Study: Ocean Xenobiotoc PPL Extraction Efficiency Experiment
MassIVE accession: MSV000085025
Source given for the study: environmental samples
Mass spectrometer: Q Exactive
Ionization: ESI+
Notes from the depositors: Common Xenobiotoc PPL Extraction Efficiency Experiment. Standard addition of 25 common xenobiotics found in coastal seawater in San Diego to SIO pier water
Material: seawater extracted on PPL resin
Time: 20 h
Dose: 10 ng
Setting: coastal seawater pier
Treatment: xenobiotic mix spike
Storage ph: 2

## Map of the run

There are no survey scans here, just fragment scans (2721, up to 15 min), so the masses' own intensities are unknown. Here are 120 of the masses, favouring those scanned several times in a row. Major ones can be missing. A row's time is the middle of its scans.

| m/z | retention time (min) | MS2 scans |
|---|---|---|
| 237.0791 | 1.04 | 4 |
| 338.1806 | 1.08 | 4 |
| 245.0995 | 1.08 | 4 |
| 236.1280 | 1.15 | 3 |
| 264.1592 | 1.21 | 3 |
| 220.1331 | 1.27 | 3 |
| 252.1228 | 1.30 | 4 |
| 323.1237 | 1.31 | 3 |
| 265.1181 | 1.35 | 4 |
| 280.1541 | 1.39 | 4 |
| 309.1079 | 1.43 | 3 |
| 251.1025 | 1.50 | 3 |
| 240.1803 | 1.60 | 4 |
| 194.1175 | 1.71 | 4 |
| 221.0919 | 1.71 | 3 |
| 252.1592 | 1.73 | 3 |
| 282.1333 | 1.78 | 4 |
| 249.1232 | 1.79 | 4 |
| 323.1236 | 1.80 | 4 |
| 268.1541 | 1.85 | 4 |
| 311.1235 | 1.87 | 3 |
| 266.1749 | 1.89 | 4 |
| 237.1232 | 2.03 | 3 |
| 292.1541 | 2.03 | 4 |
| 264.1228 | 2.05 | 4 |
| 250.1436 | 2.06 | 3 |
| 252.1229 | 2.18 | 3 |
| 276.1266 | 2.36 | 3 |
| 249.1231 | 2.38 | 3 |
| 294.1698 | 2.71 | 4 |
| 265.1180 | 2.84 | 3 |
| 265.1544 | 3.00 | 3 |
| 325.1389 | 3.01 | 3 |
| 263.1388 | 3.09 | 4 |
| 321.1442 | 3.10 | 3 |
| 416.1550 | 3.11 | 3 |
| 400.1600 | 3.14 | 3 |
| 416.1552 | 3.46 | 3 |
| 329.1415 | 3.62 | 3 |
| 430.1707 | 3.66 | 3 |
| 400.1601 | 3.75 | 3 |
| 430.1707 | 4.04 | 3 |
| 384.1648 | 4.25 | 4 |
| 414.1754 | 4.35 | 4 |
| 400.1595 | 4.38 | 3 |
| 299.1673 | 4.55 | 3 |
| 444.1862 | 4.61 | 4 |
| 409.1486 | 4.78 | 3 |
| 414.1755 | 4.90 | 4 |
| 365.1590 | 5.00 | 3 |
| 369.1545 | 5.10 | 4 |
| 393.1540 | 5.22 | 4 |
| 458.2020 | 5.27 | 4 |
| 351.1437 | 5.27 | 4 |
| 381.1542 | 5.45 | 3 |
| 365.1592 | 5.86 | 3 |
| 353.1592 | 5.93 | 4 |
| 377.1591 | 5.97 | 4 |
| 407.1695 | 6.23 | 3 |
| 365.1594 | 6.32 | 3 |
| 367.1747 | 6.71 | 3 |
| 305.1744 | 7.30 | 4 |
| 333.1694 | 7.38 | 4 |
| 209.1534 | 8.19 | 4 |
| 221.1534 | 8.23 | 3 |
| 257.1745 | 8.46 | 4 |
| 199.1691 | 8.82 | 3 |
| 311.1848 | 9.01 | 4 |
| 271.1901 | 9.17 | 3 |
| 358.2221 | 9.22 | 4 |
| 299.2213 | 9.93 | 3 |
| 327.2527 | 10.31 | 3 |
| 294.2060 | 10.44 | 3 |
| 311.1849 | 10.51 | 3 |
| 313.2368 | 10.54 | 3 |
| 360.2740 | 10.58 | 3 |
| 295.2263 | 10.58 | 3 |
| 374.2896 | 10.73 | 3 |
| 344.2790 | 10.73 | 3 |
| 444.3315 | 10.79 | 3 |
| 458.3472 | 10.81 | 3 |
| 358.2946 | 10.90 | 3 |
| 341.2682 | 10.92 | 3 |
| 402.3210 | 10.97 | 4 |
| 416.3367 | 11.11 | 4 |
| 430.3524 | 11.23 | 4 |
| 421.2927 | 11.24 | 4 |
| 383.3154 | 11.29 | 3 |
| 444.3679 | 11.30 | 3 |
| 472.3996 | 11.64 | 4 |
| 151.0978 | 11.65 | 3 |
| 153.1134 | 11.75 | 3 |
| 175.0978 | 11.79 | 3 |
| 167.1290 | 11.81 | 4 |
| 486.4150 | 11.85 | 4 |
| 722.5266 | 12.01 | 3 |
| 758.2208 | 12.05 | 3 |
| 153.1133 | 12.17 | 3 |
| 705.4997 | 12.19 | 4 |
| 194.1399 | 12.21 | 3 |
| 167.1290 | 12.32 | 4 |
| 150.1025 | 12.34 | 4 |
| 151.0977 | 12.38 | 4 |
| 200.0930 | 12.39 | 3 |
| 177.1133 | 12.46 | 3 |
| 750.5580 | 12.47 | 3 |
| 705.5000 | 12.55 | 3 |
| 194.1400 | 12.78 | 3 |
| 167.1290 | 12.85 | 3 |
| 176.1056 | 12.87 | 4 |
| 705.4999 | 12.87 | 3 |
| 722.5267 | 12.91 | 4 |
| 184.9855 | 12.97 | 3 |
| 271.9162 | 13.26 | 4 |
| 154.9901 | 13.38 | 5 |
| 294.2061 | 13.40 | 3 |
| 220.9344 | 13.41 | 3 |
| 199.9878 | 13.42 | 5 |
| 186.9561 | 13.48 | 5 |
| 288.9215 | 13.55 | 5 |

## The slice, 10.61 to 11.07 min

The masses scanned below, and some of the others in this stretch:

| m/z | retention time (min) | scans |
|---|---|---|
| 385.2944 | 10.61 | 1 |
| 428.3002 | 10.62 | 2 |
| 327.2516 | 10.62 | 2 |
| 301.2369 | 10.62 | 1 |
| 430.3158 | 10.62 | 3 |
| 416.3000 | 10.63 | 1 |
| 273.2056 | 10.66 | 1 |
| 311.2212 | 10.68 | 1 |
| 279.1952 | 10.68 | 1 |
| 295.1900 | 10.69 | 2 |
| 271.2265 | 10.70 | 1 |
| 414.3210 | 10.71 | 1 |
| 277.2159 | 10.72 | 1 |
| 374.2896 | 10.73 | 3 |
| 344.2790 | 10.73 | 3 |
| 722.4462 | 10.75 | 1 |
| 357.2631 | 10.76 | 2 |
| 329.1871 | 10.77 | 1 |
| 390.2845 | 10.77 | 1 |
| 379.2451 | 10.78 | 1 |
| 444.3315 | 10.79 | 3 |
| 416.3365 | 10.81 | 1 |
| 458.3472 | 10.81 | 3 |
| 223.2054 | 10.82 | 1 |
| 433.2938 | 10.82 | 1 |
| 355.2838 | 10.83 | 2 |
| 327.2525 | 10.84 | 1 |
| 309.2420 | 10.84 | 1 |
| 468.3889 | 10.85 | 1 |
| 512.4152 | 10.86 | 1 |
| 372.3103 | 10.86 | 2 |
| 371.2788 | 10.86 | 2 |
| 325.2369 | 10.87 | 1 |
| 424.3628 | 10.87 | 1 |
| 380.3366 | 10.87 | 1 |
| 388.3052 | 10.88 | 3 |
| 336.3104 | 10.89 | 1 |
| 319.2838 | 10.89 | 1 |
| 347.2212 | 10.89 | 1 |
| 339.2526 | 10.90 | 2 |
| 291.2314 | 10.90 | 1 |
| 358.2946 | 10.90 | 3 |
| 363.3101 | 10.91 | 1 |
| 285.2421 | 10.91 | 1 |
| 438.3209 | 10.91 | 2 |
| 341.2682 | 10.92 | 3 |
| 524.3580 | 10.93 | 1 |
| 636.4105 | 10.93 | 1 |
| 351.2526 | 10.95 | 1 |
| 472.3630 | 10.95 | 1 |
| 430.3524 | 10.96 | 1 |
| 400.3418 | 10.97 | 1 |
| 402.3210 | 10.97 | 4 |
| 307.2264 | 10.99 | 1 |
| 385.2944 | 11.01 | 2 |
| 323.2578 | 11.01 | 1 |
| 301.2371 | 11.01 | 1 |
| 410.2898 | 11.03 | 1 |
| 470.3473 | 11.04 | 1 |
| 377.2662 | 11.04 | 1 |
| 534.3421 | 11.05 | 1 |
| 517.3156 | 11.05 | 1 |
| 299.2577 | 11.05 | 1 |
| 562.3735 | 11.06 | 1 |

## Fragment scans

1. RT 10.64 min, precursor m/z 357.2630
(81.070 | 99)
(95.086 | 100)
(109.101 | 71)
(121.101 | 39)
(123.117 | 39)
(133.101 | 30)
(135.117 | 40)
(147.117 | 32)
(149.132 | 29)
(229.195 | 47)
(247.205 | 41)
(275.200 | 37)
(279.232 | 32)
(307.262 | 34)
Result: Likely formula C20H36O5 ([M+H]+, ion C20H37O5+). Estimated probability 0.92.
Fragment ions:
- 279.232 = C18H31O2+ (C2H6O3 lost)
- 275.200 = C18H27O2+
- 247.205 = C17H27O+
- 229.195 = C17H25+
- 149.132 = C11H17+
- 147.117 = C11H15+
- 135.117 = C10H15+
- 123.117 = C9H15+
- 109.101 = C8H13+
- 95.086 = C7H11+
- 81.070 = C6H9+

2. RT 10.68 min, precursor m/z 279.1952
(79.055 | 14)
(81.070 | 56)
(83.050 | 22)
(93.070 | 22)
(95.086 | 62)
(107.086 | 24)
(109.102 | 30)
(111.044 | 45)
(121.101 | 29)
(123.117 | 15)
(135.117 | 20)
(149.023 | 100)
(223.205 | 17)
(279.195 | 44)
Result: Composition C17H27O3+; not identified further. Estimated probability 0.99.
Fragment ions:
- 279.195 = C17H27O3+ precursor
- 223.205 = C15H27O+ (C2O2 lost)
- 135.117 = C10H15+ (C7H12O3 lost)
- 123.117 = C9H15+ (C8H12O3 lost)
- 111.044 = C6H7O2+ (C11H20O lost)
- 109.102 = C8H13+ (C9H14O3 lost)
- 107.086 = C8H11+ (C9H16O3 lost)
- 95.086 = C7H11+ (C10H16O3 lost)
- 93.070 = C7H9+ (C10H18O3 lost)
- 83.050 = C5H7O+ (C12H20O2 lost)
- 81.070 = C6H9+ (C11H18O3 lost)
- 79.055 = C6H7+

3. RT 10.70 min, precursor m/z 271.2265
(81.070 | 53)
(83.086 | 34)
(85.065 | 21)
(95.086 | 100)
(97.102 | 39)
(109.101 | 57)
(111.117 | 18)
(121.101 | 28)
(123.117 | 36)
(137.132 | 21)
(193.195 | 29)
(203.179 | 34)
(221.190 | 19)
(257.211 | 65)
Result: Likely formula C16H30O3 ([M+H]+, ion C16H31O3+). Estimated probability 0.94.
Fragment ions:
- 257.211 = C15H29O3+ (CH2 lost)
- 221.190 = C15H25O+
- 203.179 = C15H23+
- 193.195 = C14H25+ (C2H6O3 lost)
- 137.132 = C10H17+ (C6H14O3 lost)
- 123.117 = C9H15+ (C7H16O3 lost)
- 111.117 = C8H15+ (C8H16O3 lost)
- 109.101 = C8H13+ (C8H18O3 lost)
- 97.102 = C7H13+ (C9H18O3 lost)
- 95.086 = C7H11+ (C9H20O3 lost)
- 85.065 = C5H9O+ (C11H22O2 lost)
- 83.086 = C6H11+ (C10H20O3 lost)
- 81.070 = C6H9+ (C10H22O3 lost)

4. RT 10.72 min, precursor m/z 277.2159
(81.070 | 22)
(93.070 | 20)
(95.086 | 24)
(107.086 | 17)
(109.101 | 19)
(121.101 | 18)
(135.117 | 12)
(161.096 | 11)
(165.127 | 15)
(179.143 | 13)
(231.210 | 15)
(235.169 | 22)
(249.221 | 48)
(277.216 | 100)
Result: Composition C18H29O2+; not identified further. Estimated probability 1.00.
Fragment ions:
- 277.216 = C18H29O2+ precursor
- 249.221 = C17H29O+ (CO lost)
- 235.169 = C15H23O2+ (C3H6 lost)
- 231.210 = C17H27+ (CH2O2 lost)
- 179.143 = C12H19O+ (C6H10O lost)
- 165.127 = C11H17O+ (C7H12O lost)
- 161.096 = C11H13O+ (C7H16O lost)
- 135.117 = C10H15+ (C8H14O2 lost)
- 109.101 = C8H13+ (C10H16O2 lost)
- 107.086 = C8H11+ (C10H18O2 lost)
- 95.086 = C7H11+ (C11H18O2 lost)
- 93.070 = C7H9+ (C11H20O2 lost)
- 81.070 = C6H9+ (C12H20O2 lost)

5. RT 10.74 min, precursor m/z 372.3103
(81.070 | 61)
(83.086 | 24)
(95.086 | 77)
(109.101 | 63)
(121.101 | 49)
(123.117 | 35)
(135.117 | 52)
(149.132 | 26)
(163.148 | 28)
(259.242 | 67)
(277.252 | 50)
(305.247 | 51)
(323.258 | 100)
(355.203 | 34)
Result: Likely formula C21H38O4 ([M+NH4]+, ion C21H42NO4+). Estimated probability 0.98.
Fragment ions:
- 259.242 = C19H31+
- 163.148 = C12H19+
- 149.132 = C11H17+
- 135.117 = C10H15+
- 123.117 = C9H15+
- 109.101 = C8H13+
- 95.086 = C7H11+
- 83.086 = C6H11+
- 81.070 = C6H9+

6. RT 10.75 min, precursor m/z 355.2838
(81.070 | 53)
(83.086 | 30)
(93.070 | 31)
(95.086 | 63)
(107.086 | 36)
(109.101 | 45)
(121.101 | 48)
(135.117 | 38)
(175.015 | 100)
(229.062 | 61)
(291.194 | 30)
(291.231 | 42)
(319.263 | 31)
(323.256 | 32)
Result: Elutes with scan 5, and together they fit one molecule, C21H38O4, as [M+NH4]+ there and [M+H]+ here. The ion is then C21H39O4+.
Fragment ions:
- 135.117 = C10H15+
- 109.101 = C8H13+
- 107.086 = C8H11+
- 95.086 = C7H11+
- 93.070 = C7H9+
- 83.086 = C6H11+
- 81.070 = C6H9+

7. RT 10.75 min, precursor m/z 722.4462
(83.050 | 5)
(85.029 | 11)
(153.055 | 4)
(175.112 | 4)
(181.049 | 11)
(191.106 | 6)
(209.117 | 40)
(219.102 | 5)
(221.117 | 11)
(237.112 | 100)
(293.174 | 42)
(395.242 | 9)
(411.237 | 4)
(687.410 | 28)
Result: Tentative composition C39H64NO11+. Estimated probability 0.55.
Fragment ions:
- 237.112 = C13H17O4+
- 221.117 = C13H17O3+
- 219.102 = C13H15O3+
- 209.117 = C12H17O3+
- 191.106 = C12H15O2+
- 181.049 = C9H9O4+
- 153.055 = C8H9O3+
- 85.029 = C4H5O2+
- 83.050 = C5H7O+

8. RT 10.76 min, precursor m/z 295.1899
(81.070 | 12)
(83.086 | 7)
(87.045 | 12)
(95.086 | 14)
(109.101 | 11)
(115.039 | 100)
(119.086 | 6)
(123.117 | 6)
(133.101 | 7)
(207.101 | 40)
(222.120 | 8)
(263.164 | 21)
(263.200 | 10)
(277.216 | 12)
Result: Composition C17H27O4+; not identified further. Estimated probability 0.99.
Fragment ions:
- 263.164 = C16H23O3+ (CH4O lost)
- 207.101 = C12H15O3+ (C5H12O lost)
- 123.117 = C9H15+ (C8H12O4 lost)
- 119.086 = C9H11+ (C8H16O4 lost)
- 115.039 = C5H7O3+ (C12H20O lost)
- 109.101 = C8H13+ (C9H14O4 lost)
- 95.086 = C7H11+
- 87.045 = C4H7O2+
- 83.086 = C6H11+
- 81.070 = C6H9+

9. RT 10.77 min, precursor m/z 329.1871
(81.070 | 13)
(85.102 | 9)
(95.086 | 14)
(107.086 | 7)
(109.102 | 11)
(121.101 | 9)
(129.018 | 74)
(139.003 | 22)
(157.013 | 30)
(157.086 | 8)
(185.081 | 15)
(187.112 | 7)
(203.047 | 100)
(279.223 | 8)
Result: Tentative composition C17H30O4P+.

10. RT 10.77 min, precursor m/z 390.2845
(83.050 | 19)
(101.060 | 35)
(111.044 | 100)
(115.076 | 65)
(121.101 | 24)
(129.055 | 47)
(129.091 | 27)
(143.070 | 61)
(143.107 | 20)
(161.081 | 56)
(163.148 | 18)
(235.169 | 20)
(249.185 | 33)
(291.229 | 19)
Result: Likely formula C20H36O6 ([M+NH4]+, ion C20H40NO6+). Estimated probability 0.95. Likely class: Fatty Acyls.
Fragment ions:
- 163.148 = C12H19+
- 161.081 = C7H13O4+
- 143.107 = C8H15O2+
- 143.070 = C7H11O3+
- 129.091 = C7H13O2+
- 129.055 = C6H9O3+
- 115.076 = C6H11O2+
- 111.044 = C6H7O2+
- 101.060 = C5H9O2+
- 83.050 = C5H7O+

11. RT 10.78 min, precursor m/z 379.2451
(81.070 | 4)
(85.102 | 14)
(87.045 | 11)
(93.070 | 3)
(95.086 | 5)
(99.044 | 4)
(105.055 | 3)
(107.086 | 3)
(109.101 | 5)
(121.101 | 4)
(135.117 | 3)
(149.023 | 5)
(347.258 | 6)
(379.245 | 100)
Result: Elutes with scan 1, and together they fit one molecule, C20H36O5, as [M+H]+ there and [M+Na]+ here. The ion is then C20H36NaO5+.
Fragment ions:
- 379.245 = C20H36NaO5+ precursor
- 135.117 = C10H15+
- 109.101 = C8H13+
- 107.086 = C8H11+
- 105.055 = C4H9O3+
- 99.044 = C5H7O2+
- 95.086 = C7H11+
- 93.070 = C7H9+
- 87.045 = C4H7O2+
- 85.102 = C6H13+
- 81.070 = C6H9+

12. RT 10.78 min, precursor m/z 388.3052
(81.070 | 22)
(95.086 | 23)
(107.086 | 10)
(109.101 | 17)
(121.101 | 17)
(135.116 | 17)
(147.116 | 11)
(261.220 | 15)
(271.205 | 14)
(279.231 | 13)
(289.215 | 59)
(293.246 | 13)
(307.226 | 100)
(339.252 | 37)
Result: Composition C21H42NO5+; not identified further. A better scan would help confirm this.

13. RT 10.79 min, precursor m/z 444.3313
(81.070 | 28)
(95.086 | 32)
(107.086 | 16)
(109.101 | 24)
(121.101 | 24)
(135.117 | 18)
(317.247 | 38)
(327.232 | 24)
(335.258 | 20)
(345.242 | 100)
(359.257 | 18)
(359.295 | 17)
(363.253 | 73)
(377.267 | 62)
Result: Likely formula C24H42O6 ([M+NH4]+, ion C24H46NO6+).

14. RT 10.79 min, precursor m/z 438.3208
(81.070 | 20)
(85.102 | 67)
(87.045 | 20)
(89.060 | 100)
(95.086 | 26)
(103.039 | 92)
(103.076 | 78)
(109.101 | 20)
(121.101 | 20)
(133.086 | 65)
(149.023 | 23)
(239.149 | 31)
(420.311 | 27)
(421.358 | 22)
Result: Composition C25H44NO5+; not identified further. Estimated probability 0.93.
Fragment ions:
- 420.311 = C25H42NO4+ (H2O lost)
- 149.023 = C8H5O3+
- 109.101 = C8H13+
- 103.076 = C5H11O2+
- 103.039 = C4H7O3+
- 95.086 = C7H11+
- 87.045 = C4H7O2+
- 85.102 = C6H13+
- 81.070 = C6H9+

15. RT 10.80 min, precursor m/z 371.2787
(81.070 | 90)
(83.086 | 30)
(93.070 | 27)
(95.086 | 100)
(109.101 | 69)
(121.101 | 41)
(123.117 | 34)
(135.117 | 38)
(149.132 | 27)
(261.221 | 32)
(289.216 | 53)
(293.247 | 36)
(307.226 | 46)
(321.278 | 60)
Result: Likely formula C21H38O5 ([M+H]+, ion C21H39O5+). Estimated probability 0.77.
Fragment ions:
- 293.247 = C19H33O2+ (C2H6O3 lost)
- 261.221 = C18H29O+
- 149.132 = C11H17+
- 135.117 = C10H15+
- 123.117 = C9H15+
- 109.101 = C8H13+
- 95.086 = C7H11+
- 93.070 = C7H9+
- 83.086 = C6H11+
- 81.070 = C6H9+

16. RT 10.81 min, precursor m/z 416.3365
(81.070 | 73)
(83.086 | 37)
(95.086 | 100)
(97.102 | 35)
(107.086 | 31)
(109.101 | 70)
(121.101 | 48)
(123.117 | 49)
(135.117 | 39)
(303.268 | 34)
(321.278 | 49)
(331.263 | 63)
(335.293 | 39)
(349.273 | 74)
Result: Likely formula C23H42O5 ([M+NH4]+, ion C23H46NO5+). Estimated probability 0.97.
Fragment ions:
- 135.117 = C10H15+
- 123.117 = C9H15+
- 109.101 = C8H13+
- 107.086 = C8H11+
- 97.102 = C7H13+
- 95.086 = C7H11+
- 83.086 = C6H11+
- 81.070 = C6H9+

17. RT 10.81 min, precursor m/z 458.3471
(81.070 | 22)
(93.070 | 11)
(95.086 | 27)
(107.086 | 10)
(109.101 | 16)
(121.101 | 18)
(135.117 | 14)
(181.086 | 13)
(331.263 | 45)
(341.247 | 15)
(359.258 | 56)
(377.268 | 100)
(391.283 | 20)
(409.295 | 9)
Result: Likely formula C25H44O6 ([M+NH4]+, ion C25H48NO6+).

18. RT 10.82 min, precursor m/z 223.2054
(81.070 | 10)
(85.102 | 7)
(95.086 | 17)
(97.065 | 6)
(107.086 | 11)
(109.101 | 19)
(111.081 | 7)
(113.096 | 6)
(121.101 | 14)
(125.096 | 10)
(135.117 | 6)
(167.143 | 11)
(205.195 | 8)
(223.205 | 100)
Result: Likely formula C15H26O ([M+H]+, ion C15H27O+). Estimated probability 0.73.
Fragment ions:
- 223.205 = C15H27O+ precursor
- 205.195 = C15H25+ (H2O lost)
- 167.143 = C11H19O+ (C4H8 lost)
- 135.117 = C10H15+ (C5H12O lost)
- 125.096 = C8H13O+ (C7H14 lost)
- 113.096 = C7H13O+ (C8H14 lost)
- 111.081 = C7H11O+ (C8H16 lost)
- 109.101 = C8H13+ (C7H14O lost)
- 107.086 = C8H11+ (C7H16O lost)
- 97.065 = C6H9O+ (C9H18 lost)
- 95.086 = C7H11+ (C8H16O lost)
- 85.102 = C6H13+ (C9H14O lost)
- 81.070 = C6H9+ (C9H18O lost)

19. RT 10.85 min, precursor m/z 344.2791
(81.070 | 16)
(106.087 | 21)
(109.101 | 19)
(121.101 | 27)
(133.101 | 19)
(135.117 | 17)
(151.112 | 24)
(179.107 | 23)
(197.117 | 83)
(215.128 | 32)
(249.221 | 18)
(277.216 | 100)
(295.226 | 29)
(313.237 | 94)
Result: Composition C19H38NO4+; not identified further. Estimated probability 1.00.
Fragment ions:
- 277.216 = C18H29O2+
- 249.221 = C17H29O+
- 215.128 = C11H19O4+ (C8H19N lost)
- 179.107 = C11H15O2+
- 151.112 = C10H15O+
- 135.117 = C10H15+
- 109.101 = C8H13+
- 81.070 = C6H9+

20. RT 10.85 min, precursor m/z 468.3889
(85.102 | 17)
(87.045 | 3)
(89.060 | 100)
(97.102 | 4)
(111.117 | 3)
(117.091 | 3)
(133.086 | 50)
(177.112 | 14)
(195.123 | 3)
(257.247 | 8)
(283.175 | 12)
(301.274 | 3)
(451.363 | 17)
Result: Likely formula C24H50O7 ([M+NH4]+, ion C24H54NO7+). Estimated probability 0.82. Likely class: Organooxygen compounds.
Chance of each structure for C24H50O7 [M+NH4]+:
- Hexaethylene glycol monododecyl ether, CCCCCCCCCCCCOCCOCCOCCOCCOCCOCCO, p=0.38
- CCCCCCCCCCC(C)OCCOCCOCCOCCOCCOCCO (in silico), p=0.05
- none of these, p=0.57
Fragment ions:
- 283.175 = C12H27O7+ (C12H27N lost)
- 257.247 = C16H33O2+
- 97.102 = C7H13+
- 85.102 = C6H13+

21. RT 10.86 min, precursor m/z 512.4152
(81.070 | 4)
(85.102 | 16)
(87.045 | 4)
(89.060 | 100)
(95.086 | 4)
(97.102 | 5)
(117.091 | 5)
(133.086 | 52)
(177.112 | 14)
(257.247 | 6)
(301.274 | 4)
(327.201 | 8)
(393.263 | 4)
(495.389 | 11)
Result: [M+NH4]+ of C26H54O8; a weak lead is Dodecylheptaglycol, CCCCCCCCCCCCOCCOCCOCCOCCOCCOCCOCCO or something close to it. Estimated probability 0.69. Likely class: Organooxygen compounds.
Fragment ions:
- 495.389 = C26H55O8+ (NH3 lost)
- 327.201 = C14H31O8+ (C12H27N lost)
- 257.247 = C16H33O2+
- 177.112 = C8H17O4+
- 117.091 = C6H13O2+
- 97.102 = C7H13+
- 95.086 = C7H11+
- 89.060 = C4H9O2+
- 85.102 = C6H13+

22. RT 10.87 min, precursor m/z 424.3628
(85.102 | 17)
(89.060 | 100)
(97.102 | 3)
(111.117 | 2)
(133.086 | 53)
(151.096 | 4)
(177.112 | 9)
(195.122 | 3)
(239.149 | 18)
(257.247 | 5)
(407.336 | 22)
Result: Likely Laureth-5, CCCCCCCCCCCCOCCOCCOCCOCCOCCO or a close isomer (C22H46O6, [M+NH4]+). Estimated probability 0.82. Likely class: Organooxygen compounds.
Fragment ions:
- 239.149 = C10H23O6+ (C12H27N lost)
- 151.096 = C6H15O4+
- 85.102 = C6H13+

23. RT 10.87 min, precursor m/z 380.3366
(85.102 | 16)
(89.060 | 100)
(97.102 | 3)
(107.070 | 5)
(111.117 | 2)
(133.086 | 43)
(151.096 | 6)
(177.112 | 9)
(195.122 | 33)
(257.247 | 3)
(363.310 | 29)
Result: Likely 3,6,9,12-Tetraoxatetracosan-1-ol, CCCCCCCCCCCCOCCOCCOCCOCCO or a close isomer (C20H42O5, [M+NH4]+). Estimated probability 0.83. Likely class: Organooxygen compounds.
Fragment ions:
- 195.122 = C8H19O5+ (C12H27N lost)
- 151.096 = C6H15O4+
- 107.070 = C4H11O3+
- 85.102 = C6H13+

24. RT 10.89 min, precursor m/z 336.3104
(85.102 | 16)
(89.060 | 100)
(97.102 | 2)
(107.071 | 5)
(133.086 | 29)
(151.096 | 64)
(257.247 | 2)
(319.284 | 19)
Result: Likely Triethylene Glycol Monododecyl Ether, CCCCCCCCCCCCOCCOCCOCCO or a close isomer (C18H38O4, [M+NH4]+). Estimated probability 0.72. Likely class: Organooxygen compounds.
Fragment ions:
- 151.096 = C6H15O4+ (C12H27N lost)
- 107.071 = C4H11O3+
- 85.102 = C6H13+

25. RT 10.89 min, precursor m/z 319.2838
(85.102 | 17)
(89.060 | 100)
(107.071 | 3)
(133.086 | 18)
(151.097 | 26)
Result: Elutes with scan 24, and together they fit one molecule, C18H38O4, as [M+NH4]+ there and [M+H]+ here. Level 2: Triethylene Glycol Monododecyl Ether | C18H38O4 | [M+H]+ | CCCCCCCCCCCCOCCOCCOCCO Chain, branch and double-bond positions are not determined.
Fragment ions:
- 151.097 = C6H15O4+ (C12H24 lost)
- 107.071 = C4H11O3+
- 85.102 = C6H13+

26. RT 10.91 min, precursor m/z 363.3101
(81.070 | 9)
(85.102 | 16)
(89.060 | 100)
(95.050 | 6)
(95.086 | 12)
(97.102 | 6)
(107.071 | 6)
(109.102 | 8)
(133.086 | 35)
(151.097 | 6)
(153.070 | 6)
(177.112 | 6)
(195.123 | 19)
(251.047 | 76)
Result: Elutes with scan 23, and the two masses fit one molecule, C20H42O5, as [M+NH4]+ there and [M+H]+ here. [M+H]+ of C20H42O5; a weak lead is 3,6,9,12-Tetraoxatetracosan-1-ol, CCCCCCCCCCCCOCCOCCOCCOCCO or something close to it. Estimated probability 0.66. Likely class: Organooxygen compounds.
Fragment ions:
- 195.123 = C8H19O5+ (C12H24 lost)
- 151.097 = C6H15O4+
- 109.102 = C8H13+
- 107.071 = C4H11O3+
- 97.102 = C7H13+
- 95.086 = C7H11+
- 95.050 = C6H7O+
- 85.102 = C6H13+
- 81.070 = C6H9+

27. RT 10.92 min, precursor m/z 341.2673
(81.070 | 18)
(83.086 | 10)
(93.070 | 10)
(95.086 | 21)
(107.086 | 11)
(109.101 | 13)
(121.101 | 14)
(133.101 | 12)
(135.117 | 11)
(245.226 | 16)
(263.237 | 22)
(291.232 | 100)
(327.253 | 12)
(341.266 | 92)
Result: Fragments with one fitting formula: 135.117 C10H15+, 109.101 C8H13+, 107.086 C8H11+, 95.086 C7H11+, 93.070 C7H9+, 83.086 C6H11+, 81.070 C6H9+.

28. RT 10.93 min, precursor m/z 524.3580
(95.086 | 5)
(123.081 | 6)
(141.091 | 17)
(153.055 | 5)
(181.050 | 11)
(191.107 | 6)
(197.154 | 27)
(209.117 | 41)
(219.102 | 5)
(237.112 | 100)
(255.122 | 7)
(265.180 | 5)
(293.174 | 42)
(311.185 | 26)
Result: Likely formula C29H46O7 ([M+NH4]+, ion C29H50NO7+). Estimated probability 0.76.
Fragment ions:
- 311.185 = C17H27O5+
- 293.174 = C17H25O4+
- 265.180 = C16H25O3+
- 255.122 = C13H19O5+
- 237.112 = C13H17O4+
- 219.102 = C13H15O3+
- 209.117 = C12H17O3+
- 197.154 = C12H21O2+
- 191.107 = C12H15O2+
- 181.050 = C9H9O4+
- 153.055 = C8H9O3+
- 141.091 = C8H13O2+
- 123.081 = C8H11O+
- 95.086 = C7H11+

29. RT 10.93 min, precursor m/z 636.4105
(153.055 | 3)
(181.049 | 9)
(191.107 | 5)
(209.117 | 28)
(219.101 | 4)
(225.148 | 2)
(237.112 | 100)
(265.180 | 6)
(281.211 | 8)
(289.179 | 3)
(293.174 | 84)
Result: Tentative composition C35H58NO9+. Estimated probability 0.62.
Fragment ions:
- 293.174 = C17H25O4+
- 281.211 = C17H29O3+
- 265.180 = C16H25O3+
- 237.112 = C13H17O4+
- 209.117 = C12H17O3+
- 191.107 = C12H15O2+
- 181.049 = C9H9O4+

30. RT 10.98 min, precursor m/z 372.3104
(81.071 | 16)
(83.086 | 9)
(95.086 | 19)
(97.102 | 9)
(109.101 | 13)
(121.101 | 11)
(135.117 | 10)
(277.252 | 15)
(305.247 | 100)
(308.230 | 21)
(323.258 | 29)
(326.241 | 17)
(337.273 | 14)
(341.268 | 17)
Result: Likely formula C21H38O4 ([M+NH4]+, ion C21H42NO4+). Estimated probability 0.97.
Fragment ions:
- 341.268 = C20H37O4+ (CH5N lost)
- 323.258 = C20H35O3+
- 305.247 = C20H33O2+
- 277.252 = C19H33O+
- 135.117 = C10H15+
- 109.101 = C8H13+
- 97.102 = C7H13+
- 95.086 = C7H11+
- 83.086 = C6H11+
- 81.071 = C6H9+

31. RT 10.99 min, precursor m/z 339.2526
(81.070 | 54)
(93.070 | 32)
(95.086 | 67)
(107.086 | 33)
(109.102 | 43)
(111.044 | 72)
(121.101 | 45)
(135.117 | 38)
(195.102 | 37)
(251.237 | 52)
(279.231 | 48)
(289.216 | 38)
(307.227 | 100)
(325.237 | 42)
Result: Composition C20H35O4+; not identified further. Estimated probability 1.00.
Fragment ions:
- 325.237 = C19H33O4+ (CH2 lost)
- 307.227 = C19H31O3+ (CH4O lost)
- 289.216 = C19H29O2+
- 251.237 = C17H31O+ (C3H4O3 lost)
- 195.102 = C11H15O3+ (C9H20O lost)
- 135.117 = C10H15+
- 111.044 = C6H7O2+
- 109.102 = C8H13+
- 107.086 = C8H11+
- 95.086 = C7H11+
- 93.070 = C7H9+
- 81.070 = C6H9+

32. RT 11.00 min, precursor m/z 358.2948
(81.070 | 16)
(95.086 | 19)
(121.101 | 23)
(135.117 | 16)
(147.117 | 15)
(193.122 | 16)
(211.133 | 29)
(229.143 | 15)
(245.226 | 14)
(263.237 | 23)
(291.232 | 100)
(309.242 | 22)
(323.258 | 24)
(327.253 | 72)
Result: Composition C20H40NO4+; not identified further. Estimated probability 1.00.
Fragment ions:
- 327.253 = C19H35O4+ (CH5N lost)
- 323.258 = C20H35O3+ (H2O + NH3 lost)
- 291.232 = C19H31O2+
- 263.237 = C18H31O+
- 245.226 = C18H29+
- 229.143 = C12H21O4+ (C8H19N lost)
- 193.122 = C12H17O2+
- 147.117 = C11H15+
- 135.117 = C10H15+
- 95.086 = C7H11+
- 81.070 = C6H9+

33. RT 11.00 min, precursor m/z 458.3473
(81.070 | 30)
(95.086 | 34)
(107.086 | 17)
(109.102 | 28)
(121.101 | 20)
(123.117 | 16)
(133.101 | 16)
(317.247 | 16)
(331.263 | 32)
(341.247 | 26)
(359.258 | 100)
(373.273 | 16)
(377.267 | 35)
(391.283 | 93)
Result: Likely formula C25H44O6 ([M+NH4]+, ion C25H48NO6+). Estimated probability 0.99.
Fragment ions:
- 359.258 = C23H35O3+
- 341.247 = C23H33O2+
- 123.117 = C9H15+
- 109.102 = C8H13+
- 107.086 = C8H11+
- 95.086 = C7H11+
- 81.070 = C6H9+

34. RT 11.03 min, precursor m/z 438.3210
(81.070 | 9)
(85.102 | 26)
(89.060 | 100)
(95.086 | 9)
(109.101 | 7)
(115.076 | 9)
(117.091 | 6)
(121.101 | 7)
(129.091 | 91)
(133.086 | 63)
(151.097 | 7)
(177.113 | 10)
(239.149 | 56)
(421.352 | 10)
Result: Composition C25H44NO5+; not identified further. Estimated probability 0.91.
Fragment ions:
- 151.097 = C6H15O4+
- 129.091 = C7H13O2+
- 117.091 = C6H13O2+
- 115.076 = C6H11O2+
- 109.101 = C8H13+
- 95.086 = C7H11+
- 85.102 = C6H13+
- 81.070 = C6H9+

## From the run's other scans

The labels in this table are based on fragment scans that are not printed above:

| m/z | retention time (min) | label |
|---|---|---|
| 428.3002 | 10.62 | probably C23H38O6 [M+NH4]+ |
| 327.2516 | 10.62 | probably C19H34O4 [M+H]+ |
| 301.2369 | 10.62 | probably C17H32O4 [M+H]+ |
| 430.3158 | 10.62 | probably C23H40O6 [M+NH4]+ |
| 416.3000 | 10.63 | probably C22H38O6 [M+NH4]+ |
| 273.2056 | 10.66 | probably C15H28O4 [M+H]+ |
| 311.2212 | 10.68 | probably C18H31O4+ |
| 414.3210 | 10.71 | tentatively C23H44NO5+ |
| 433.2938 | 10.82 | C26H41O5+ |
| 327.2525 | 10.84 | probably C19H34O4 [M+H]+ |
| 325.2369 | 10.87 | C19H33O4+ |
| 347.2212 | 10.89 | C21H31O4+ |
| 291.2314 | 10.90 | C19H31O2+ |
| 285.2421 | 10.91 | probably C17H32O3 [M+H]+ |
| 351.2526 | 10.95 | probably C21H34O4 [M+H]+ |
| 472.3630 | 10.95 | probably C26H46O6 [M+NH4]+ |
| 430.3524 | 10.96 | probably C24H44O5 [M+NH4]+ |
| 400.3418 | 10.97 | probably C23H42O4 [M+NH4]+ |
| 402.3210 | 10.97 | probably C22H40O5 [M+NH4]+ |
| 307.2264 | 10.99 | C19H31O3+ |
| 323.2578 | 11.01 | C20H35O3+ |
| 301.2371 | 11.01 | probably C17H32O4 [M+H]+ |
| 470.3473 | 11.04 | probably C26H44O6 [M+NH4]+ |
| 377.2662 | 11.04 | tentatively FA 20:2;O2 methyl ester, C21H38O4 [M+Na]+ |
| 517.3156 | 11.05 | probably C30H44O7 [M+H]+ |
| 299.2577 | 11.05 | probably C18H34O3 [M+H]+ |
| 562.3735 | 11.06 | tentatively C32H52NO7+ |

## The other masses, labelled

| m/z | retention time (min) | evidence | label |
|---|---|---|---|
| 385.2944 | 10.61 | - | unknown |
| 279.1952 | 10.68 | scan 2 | C17H27O3+ |
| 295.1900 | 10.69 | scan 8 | C17H27O4+ |
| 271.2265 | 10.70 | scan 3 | probably C16H30O3 [M+H]+ |
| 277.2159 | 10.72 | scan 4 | C18H29O2+ |
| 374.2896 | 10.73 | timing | probably [M+NH4]+ of the molecule that gives 357.2631 (C20H36O5) |
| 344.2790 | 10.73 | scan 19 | C19H38NO4+ |
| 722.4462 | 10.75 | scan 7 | tentatively C39H64NO11+ |
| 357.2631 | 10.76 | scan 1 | probably C20H36O5 [M+H]+ |
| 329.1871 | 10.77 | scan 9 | tentatively C17H30O4P+ |
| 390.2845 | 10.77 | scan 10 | probably C20H36O6 [M+NH4]+ |
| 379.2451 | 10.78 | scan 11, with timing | probably [M+Na]+ of the molecule that gives 357.2631 (C20H36O5) |
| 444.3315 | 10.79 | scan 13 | probably C24H42O6 [M+NH4]+ |
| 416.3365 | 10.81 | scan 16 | probably C23H42O5 [M+NH4]+ |
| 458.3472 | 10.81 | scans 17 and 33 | probably C25H44O6 [M+NH4]+ |
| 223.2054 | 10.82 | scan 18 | probably C15H26O [M+H]+ |
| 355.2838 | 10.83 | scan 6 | probably C21H38O4 [M+H]+ |
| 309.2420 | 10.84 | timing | probably [M+H-H2O]+ of the molecule that gives 327.2525 (C19H34O4) |
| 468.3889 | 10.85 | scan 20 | probably C24H50O7 [M+NH4]+, in a PEG-type series, so probably a contaminant |
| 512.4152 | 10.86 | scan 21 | tentatively Dodecylheptaglycol or an isomer, C26H54O8 [M+NH4]+, usually a lab contaminant |
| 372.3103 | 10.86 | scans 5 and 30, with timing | probably [M+NH4]+ of the molecule that gives 355.2838 (C21H38O4) |
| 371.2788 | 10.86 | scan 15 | probably C21H38O5 [M+H]+ |
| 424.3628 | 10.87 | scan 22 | likely Laureth-5 or an isomer, C22H46O6 [M+NH4]+, usually a lab contaminant |
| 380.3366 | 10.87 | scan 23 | likely 3,6,9,12-Tetraoxatetracosan-1-ol or an isomer, C20H42O5 [M+NH4]+, usually a lab contaminant |
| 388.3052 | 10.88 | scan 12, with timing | probably [M+NH4]+ of the molecule that gives 371.2788 (C21H38O5) |
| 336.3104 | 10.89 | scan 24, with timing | probably [M+NH4]+ of the molecule that gives 319.2838 (putatively Triethylene Glycol Monododecyl Ether or an isomer), usually a lab contaminant |
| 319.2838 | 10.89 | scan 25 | putatively Triethylene Glycol Monododecyl Ether or an isomer, C18H38O4 [M+H]+, usually a lab contaminant |
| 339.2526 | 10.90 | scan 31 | C20H35O4+ |
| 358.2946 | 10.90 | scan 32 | C20H40NO4+ |
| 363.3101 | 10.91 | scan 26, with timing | probably [M+H]+ of the molecule that gives 380.3366 (likely 3,6,9,12-Tetraoxatetracosan-1-ol or an isomer), usually a lab contaminant |
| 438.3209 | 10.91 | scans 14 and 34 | C25H44NO5+ |
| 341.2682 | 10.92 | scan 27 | unknown |
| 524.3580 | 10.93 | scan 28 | probably C29H46O7 [M+NH4]+ |
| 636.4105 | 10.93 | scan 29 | tentatively C35H58NO9+ |
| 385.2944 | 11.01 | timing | probably [M+H]+ of the molecule that gives 402.3210 (C22H40O5) |
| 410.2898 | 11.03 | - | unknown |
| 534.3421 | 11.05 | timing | probably [M+NH4]+ of the molecule that gives 517.3156 (C30H44O7) |

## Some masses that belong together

- At 10.76 min, 3 masses probably come from one molecule, C20H36O5: 357.2631 [M+H]+, 379.2451 [M+Na]+ and 374.2896 [M+NH4]+.
- At 10.83 min, 2 masses probably come from one molecule, C21H38O4: 355.2838 [M+H]+ and 372.3103 [M+NH4]+.
- At 10.84 min, 2 masses probably come from one molecule, C19H34O4: 327.2525 [M+H]+ and 309.2420 [M+H-H2O]+.
- At 10.86 min, 2 masses probably come from one molecule, C21H38O5: 371.2788 [M+H]+ and 388.3052 [M+NH4]+.
- At 10.87 min, 2 masses probably come from one molecule, likely 3,6,9,12-Tetraoxatetracosan-1-ol or an isomer (C20H42O5), usually a lab contaminant: 380.3366 [M+NH4]+ and 363.3101 [M+H]+.
- At 10.89 min, 2 masses probably come from one molecule, putatively Triethylene Glycol Monododecyl Ether or an isomer (C18H38O4), usually a lab contaminant: 319.2838 [M+H]+ and 336.3104 [M+NH4]+.
- At 10.97 min, 2 masses probably come from one molecule, C22H40O5: 402.3210 [M+NH4]+ and 385.2944 [M+H]+.
- At 11.05 min, 2 masses probably come from one molecule, C30H44O7: 517.3156 [M+H]+ and 534.3421 [M+NH4]+.